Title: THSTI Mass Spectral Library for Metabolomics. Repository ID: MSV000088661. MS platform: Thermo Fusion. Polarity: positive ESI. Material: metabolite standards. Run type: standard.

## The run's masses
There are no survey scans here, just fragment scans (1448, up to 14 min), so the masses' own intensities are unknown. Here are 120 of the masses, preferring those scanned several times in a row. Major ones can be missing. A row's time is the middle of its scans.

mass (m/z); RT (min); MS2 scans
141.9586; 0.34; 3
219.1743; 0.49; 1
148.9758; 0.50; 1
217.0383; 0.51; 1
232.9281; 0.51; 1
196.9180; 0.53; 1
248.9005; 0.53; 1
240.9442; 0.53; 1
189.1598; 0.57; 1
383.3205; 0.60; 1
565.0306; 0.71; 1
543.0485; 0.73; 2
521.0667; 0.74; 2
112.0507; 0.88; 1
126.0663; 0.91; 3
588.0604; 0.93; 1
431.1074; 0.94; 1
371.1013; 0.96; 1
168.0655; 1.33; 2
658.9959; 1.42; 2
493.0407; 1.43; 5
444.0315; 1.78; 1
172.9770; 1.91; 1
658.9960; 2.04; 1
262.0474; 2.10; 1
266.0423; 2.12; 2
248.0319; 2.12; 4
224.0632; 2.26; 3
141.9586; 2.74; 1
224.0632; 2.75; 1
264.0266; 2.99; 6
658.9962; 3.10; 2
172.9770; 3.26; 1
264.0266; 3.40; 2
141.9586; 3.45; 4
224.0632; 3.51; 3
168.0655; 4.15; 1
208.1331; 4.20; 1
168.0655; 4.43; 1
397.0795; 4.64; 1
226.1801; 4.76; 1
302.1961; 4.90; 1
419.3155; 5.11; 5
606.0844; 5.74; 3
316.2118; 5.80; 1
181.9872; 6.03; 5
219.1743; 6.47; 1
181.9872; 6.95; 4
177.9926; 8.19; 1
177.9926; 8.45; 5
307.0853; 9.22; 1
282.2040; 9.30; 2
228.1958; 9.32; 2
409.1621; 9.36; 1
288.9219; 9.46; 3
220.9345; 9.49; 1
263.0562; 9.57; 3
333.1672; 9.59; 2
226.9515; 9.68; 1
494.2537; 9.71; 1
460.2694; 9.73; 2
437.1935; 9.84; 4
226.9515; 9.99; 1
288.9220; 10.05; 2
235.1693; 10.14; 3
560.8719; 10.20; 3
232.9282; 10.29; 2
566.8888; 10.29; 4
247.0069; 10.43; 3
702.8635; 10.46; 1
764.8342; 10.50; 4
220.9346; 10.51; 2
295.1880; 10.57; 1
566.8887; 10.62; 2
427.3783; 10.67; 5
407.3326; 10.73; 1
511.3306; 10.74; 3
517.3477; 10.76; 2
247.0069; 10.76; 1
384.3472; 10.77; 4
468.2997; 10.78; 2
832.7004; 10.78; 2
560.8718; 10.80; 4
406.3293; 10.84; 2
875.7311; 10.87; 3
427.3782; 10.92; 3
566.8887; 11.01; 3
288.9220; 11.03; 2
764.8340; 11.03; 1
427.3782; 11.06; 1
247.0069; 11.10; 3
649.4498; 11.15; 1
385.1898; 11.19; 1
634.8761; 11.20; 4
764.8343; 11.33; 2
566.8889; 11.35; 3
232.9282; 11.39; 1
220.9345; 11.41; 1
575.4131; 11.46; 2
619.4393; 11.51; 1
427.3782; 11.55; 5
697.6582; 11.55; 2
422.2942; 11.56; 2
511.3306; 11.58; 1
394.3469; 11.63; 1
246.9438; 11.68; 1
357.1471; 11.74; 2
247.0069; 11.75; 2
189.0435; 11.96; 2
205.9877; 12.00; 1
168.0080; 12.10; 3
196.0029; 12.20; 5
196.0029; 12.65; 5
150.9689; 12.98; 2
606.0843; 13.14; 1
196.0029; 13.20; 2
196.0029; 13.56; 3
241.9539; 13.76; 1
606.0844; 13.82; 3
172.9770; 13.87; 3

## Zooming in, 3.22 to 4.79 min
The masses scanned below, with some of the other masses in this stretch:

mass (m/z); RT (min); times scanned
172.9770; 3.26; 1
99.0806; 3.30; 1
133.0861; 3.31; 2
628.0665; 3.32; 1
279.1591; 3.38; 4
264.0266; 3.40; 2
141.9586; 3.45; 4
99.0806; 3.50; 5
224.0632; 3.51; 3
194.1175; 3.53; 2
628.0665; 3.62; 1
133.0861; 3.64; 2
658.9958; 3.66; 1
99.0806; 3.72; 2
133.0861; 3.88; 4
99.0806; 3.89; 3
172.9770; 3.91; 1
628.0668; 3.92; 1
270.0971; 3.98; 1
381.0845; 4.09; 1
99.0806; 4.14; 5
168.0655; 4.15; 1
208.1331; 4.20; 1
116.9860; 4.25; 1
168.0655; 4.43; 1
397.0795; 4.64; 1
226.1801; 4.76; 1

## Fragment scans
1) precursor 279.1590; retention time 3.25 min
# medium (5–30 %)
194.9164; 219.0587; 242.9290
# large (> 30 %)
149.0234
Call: C16H23O4+; most likely C16H22O4 as [M+H]+. No structure assigned. Likely class: Benzene and substituted derivatives.
Chance of each structure for C16H22O4 [M+H]+:
Dibutyl phthalate, CCCCOC(=O)c1ccccc1C(=O)OCCCC 0.30
Diisobutyl phthalate, CC(C)COC(=O)c1ccccc1C(=O)OCC(C)C 0.08
Octyl hydrogen phthalate, CCCCCCCCOC(=O)c1ccccc1C(=O)O 0.06
not listed 0.56

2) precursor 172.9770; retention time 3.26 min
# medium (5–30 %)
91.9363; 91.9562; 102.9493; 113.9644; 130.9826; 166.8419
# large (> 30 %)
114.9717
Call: Reads as inorganic or metal-containing ion.

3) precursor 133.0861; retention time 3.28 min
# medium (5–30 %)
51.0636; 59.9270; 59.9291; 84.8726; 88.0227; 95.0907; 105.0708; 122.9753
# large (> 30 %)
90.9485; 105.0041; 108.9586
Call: C6H13O3+; most likely C6H12O3 as [M+H]+. No structure assigned. Some main peaks are unassigned, so the spectrum may be mixed.

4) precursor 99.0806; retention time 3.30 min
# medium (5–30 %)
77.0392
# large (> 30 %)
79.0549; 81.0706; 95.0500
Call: Losses from the precursor: H2O to 81.0706. C6H11O+; most likely C6H10O as [M+H]+. No structure assigned.

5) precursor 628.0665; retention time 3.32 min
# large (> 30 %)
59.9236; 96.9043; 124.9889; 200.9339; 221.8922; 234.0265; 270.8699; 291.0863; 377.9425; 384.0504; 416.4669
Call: Tentatively Guanosine diphosphate mannose, Nc1nc2c(ncn2C2OC(COP(=O)(O)OP(=O)(O)OC3OC(CO)C(O)C(O)C3O)C(O)C2O)c(=O)[nH]1 or a related isomer (C16H25N5O16P2, [M+Na]+).

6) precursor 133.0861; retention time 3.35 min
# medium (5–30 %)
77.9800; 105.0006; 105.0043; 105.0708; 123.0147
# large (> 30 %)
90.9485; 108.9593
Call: C6H13O3+; most likely C6H12O3 as [M+H]+. No structure assigned. Some main peaks are unassigned, so the spectrum may be mixed.

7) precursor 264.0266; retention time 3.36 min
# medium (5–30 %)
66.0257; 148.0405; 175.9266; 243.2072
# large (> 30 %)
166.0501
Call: Losses from the precursor: H3PO4 to 166.0501. C8H11NO7P+; most likely C8H10NO7P as [M+H]+. No structure assigned.
Chance of each structure for C8H10NO7P [M+H]+:
Cc1ncc(COP(=O)(O)O)c(C(=O)O)c1O 0.37
Pyridoxal-5'-Phosphate-N-Oxide, Cc1c(O)c(C=O)c(COP(=O)(O)O)c[n+]1[O-] 0.07
not listed 0.56

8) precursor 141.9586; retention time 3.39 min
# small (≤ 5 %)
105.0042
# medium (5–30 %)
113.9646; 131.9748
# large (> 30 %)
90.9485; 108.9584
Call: Reads as inorganic or metal-containing ion.

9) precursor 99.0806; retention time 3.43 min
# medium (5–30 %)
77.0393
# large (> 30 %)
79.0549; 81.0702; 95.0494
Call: Losses from the precursor: H2O to 81.0702. C6H11O+; most likely C6H10O as [M+H]+. No structure assigned.

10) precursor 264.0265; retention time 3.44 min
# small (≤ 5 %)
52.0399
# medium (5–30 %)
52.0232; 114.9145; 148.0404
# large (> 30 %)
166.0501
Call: Losses from the precursor: H3PO4 to 166.0501. C8H11NO7P+; most likely C8H10NO7P as [M+H]+. No structure assigned.
Chance of each structure for C8H10NO7P [M+H]+:
Cc1ncc(COP(=O)(O)O)c(C(=O)O)c1O 0.37
Pyridoxal-5'-Phosphate-N-Oxide, Cc1c(O)c(C=O)c(COP(=O)(O)O)c[n+]1[O-] 0.07
not listed 0.56

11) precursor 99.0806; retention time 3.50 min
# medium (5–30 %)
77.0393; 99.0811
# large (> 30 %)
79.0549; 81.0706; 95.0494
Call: Losses from the precursor: H2O to 81.0706. C6H11O+; most likely C6H10O as [M+H]+. No structure assigned.

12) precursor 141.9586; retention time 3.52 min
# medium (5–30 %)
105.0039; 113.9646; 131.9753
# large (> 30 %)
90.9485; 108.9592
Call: Reads as inorganic or metal-containing ion.

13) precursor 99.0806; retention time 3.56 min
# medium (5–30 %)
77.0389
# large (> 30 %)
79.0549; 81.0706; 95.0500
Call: Losses from the precursor: H2O to 81.0706. C6H11O+; most likely C6H10O as [M+H]+. No structure assigned.

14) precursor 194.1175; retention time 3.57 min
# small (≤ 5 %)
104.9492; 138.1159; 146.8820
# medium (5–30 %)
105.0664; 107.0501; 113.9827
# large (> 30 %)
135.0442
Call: Losses from the precursor: C3H9N to 135.0442. The ion is C11H16NO2+. A better scan would help confirm this.

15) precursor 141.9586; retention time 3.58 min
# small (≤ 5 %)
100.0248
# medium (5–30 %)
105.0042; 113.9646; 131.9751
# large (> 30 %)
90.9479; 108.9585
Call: Reads as inorganic or metal-containing ion.

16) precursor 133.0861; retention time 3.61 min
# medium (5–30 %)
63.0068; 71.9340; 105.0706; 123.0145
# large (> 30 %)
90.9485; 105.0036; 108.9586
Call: C6H13O3+; most likely C6H12O3 as [M+H]+. No structure assigned. Some main peaks are unassigned, so the spectrum may be mixed.

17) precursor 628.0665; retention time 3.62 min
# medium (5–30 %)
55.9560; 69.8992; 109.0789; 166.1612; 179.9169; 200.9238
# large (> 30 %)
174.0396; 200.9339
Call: Tentatively Guanosine diphosphate mannose, Nc1nc2c(ncn2C2OC(COP(=O)(O)OP(=O)(O)OC3OC(CO)C(O)C(O)C3O)C(O)C2O)c(=O)[nH]1 or a related isomer (C16H25N5O16P2, [M+Na]+). Likely class: Purine nucleotides.

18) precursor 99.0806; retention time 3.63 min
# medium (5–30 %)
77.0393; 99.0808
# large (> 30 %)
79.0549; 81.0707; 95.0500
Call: Losses from the precursor: H2O to 81.0707. C6H11O+; most likely C6H10O as [M+H]+. No structure assigned.

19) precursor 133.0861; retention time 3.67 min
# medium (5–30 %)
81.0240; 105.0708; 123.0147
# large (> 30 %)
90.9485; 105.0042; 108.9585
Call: C6H13O3+; most likely C6H12O3 as [M+H]+. No structure assigned. Some main peaks are unassigned, so the spectrum may be mixed.

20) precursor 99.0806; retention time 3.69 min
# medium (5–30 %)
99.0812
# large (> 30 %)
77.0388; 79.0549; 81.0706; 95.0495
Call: Losses from the precursor: H2O to 81.0706. C6H11O+; most likely C6H10O as [M+H]+. No structure assigned.

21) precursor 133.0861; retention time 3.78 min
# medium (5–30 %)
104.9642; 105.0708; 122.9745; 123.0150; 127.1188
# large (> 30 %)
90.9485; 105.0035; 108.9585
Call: C6H13O3+; most likely C6H12O3 as [M+H]+. No structure assigned. Some main peaks are unassigned, so the spectrum may be mixed.

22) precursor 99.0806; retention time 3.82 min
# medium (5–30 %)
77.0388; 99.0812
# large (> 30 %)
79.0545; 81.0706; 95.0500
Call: Losses from the precursor: H2O to 81.0706. C6H11O+; most likely C6H10O as [M+H]+. No structure assigned.

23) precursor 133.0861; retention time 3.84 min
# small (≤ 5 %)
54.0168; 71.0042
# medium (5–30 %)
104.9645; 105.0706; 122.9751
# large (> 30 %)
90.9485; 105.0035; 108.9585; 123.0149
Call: Ion formula probably C6H13O3+. Some main peaks are unassigned, so the spectrum may be mixed.

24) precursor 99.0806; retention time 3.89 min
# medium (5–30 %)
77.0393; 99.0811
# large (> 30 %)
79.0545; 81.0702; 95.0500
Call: Losses from the precursor: H2O to 81.0702. C6H11O+; most likely C6H10O as [M+H]+. No structure assigned.

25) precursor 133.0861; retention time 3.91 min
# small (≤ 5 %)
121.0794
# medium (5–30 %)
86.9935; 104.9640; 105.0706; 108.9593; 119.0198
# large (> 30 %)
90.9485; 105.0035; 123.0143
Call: Ion formula probably C6H13O3+. Some main peaks are unassigned, so the spectrum may be mixed.

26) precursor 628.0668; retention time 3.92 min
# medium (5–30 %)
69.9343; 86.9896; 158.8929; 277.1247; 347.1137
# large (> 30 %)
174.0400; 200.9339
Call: Tentatively Guanosine diphosphate mannose, Nc1nc2c(ncn2C2OC(COP(=O)(O)OP(=O)(O)OC3OC(CO)C(O)C(O)C3O)C(O)C2O)c(=O)[nH]1 or a related isomer (C16H25N5O16P2, [M+Na]+). Likely class: Purine nucleotides.

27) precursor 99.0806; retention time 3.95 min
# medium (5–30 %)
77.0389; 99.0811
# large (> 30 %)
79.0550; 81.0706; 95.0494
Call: Losses from the precursor: H2O to 81.0706. C6H11O+; most likely C6H10O as [M+H]+. No structure assigned.

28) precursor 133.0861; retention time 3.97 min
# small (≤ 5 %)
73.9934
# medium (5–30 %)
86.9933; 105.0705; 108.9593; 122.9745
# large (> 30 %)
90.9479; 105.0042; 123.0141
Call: Ion formula probably C6H13O3+. Some main peaks are unassigned, so the spectrum may be mixed.

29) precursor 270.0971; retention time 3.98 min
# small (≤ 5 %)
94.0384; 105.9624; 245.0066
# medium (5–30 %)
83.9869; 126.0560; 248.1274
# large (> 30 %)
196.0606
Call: Ion formula probably C12H16NO6+.
Chance of each structure for C12H15NO6 [M+H]+:
ethyl 2-(4,5-dimethoxy-2-nitrophenyl)acetate, CCOC(=O)Cc1cc(OC)c(OC)cc1[N+](=O)[O-] 0.46
not listed 0.54

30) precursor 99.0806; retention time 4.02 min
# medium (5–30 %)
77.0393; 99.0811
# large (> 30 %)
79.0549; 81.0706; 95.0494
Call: Losses from the precursor: H2O to 81.0706. C6H11O+; most likely C6H10O as [M+H]+. No structure assigned.

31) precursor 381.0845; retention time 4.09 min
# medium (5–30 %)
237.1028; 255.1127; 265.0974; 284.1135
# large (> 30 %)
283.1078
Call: Losses from the precursor: H3PO4 to 283.1078. Formula candidates: C17H18ClN2O6+ 0.36. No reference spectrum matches.

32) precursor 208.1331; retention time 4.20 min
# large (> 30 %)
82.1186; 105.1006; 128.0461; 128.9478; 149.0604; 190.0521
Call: Losses from the precursor: C3H9N to 149.0604. The ion is C12H18NO2+. Some main peaks are unassigned, so the spectrum may be mixed.

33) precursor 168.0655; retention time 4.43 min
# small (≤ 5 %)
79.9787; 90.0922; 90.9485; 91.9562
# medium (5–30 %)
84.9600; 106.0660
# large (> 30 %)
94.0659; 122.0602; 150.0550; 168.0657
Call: Losses from the precursor: H2O to 150.0550, CH2O2 to 122.0602, C2H2O3 to 94.0659. C8H10NO3+; most likely C8H9NO3 as [M+H]+. No structure assigned. A better scan would help confirm this.

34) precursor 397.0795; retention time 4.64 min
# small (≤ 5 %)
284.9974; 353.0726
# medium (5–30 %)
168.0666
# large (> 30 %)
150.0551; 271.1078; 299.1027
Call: Losses from the precursor: H3PO4 to 299.1027. Formula candidates: C17H18ClN2O7+ 0.39. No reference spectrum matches.

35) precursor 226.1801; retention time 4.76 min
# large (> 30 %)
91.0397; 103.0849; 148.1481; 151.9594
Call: Ion formula probably C13H24NO2+. Some main peaks are unassigned, so the spectrum may be mixed.

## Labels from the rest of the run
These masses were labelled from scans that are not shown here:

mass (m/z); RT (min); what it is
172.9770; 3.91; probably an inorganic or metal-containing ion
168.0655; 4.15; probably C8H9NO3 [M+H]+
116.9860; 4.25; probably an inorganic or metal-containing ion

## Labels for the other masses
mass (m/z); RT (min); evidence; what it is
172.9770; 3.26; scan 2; probably an inorganic or metal-containing ion
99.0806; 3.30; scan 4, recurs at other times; probably C6H10O [M+H]+ (perhaps background, or a peak's tail)
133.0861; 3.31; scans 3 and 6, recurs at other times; probably C6H12O3 [M+H]+ (the spectrum may be mixed) (perhaps background, or a peak's tail)
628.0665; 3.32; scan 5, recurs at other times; tentatively Guanosine diphosphate mannose or an isomer, C16H25N5O16P2 [M+Na]+ (perhaps background, or a peak's tail)
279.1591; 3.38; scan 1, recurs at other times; probably C16H22O4 [M+H]+ (perhaps background, or a peak's tail)
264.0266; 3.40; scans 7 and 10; probably C8H10NO7P [M+H]+
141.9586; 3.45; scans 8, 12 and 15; probably an inorganic or metal-containing ion
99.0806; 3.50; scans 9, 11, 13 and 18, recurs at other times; probably C6H10O [M+H]+ (perhaps background, or a peak's tail)
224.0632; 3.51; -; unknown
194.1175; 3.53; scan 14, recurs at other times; probably C11H16NO2+ (perhaps background, or a peak's tail)
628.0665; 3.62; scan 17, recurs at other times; tentatively Guanosine diphosphate mannose or an isomer, C16H25N5O16P2 [M+Na]+ (perhaps background, or a peak's tail)
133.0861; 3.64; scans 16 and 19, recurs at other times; probably C6H12O3 [M+H]+ (the spectrum may be mixed) (perhaps background, or a peak's tail)
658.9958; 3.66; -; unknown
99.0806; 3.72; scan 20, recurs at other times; probably C6H10O [M+H]+ (perhaps background, or a peak's tail)
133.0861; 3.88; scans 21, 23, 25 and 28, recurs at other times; probably C6H12O3 [M+H]+ (the spectrum may be mixed) (perhaps background, or a peak's tail)
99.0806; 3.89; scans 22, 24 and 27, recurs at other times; probably C6H10O [M+H]+ (perhaps background, or a peak's tail)
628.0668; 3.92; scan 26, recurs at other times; tentatively Guanosine diphosphate mannose or an isomer, C16H25N5O16P2 [M+Na]+ (perhaps background, or a peak's tail)
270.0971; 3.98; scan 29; tentatively C12H16NO6+
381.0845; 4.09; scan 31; unknown
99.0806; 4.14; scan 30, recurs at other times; probably C6H10O [M+H]+ (perhaps background, or a peak's tail)
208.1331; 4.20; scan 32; probably C12H18NO2+ (the spectrum may be mixed)
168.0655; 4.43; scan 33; probably C8H9NO3 [M+H]+
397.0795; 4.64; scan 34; unknown
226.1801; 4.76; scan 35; tentatively C13H24NO2+ (the spectrum may be mixed)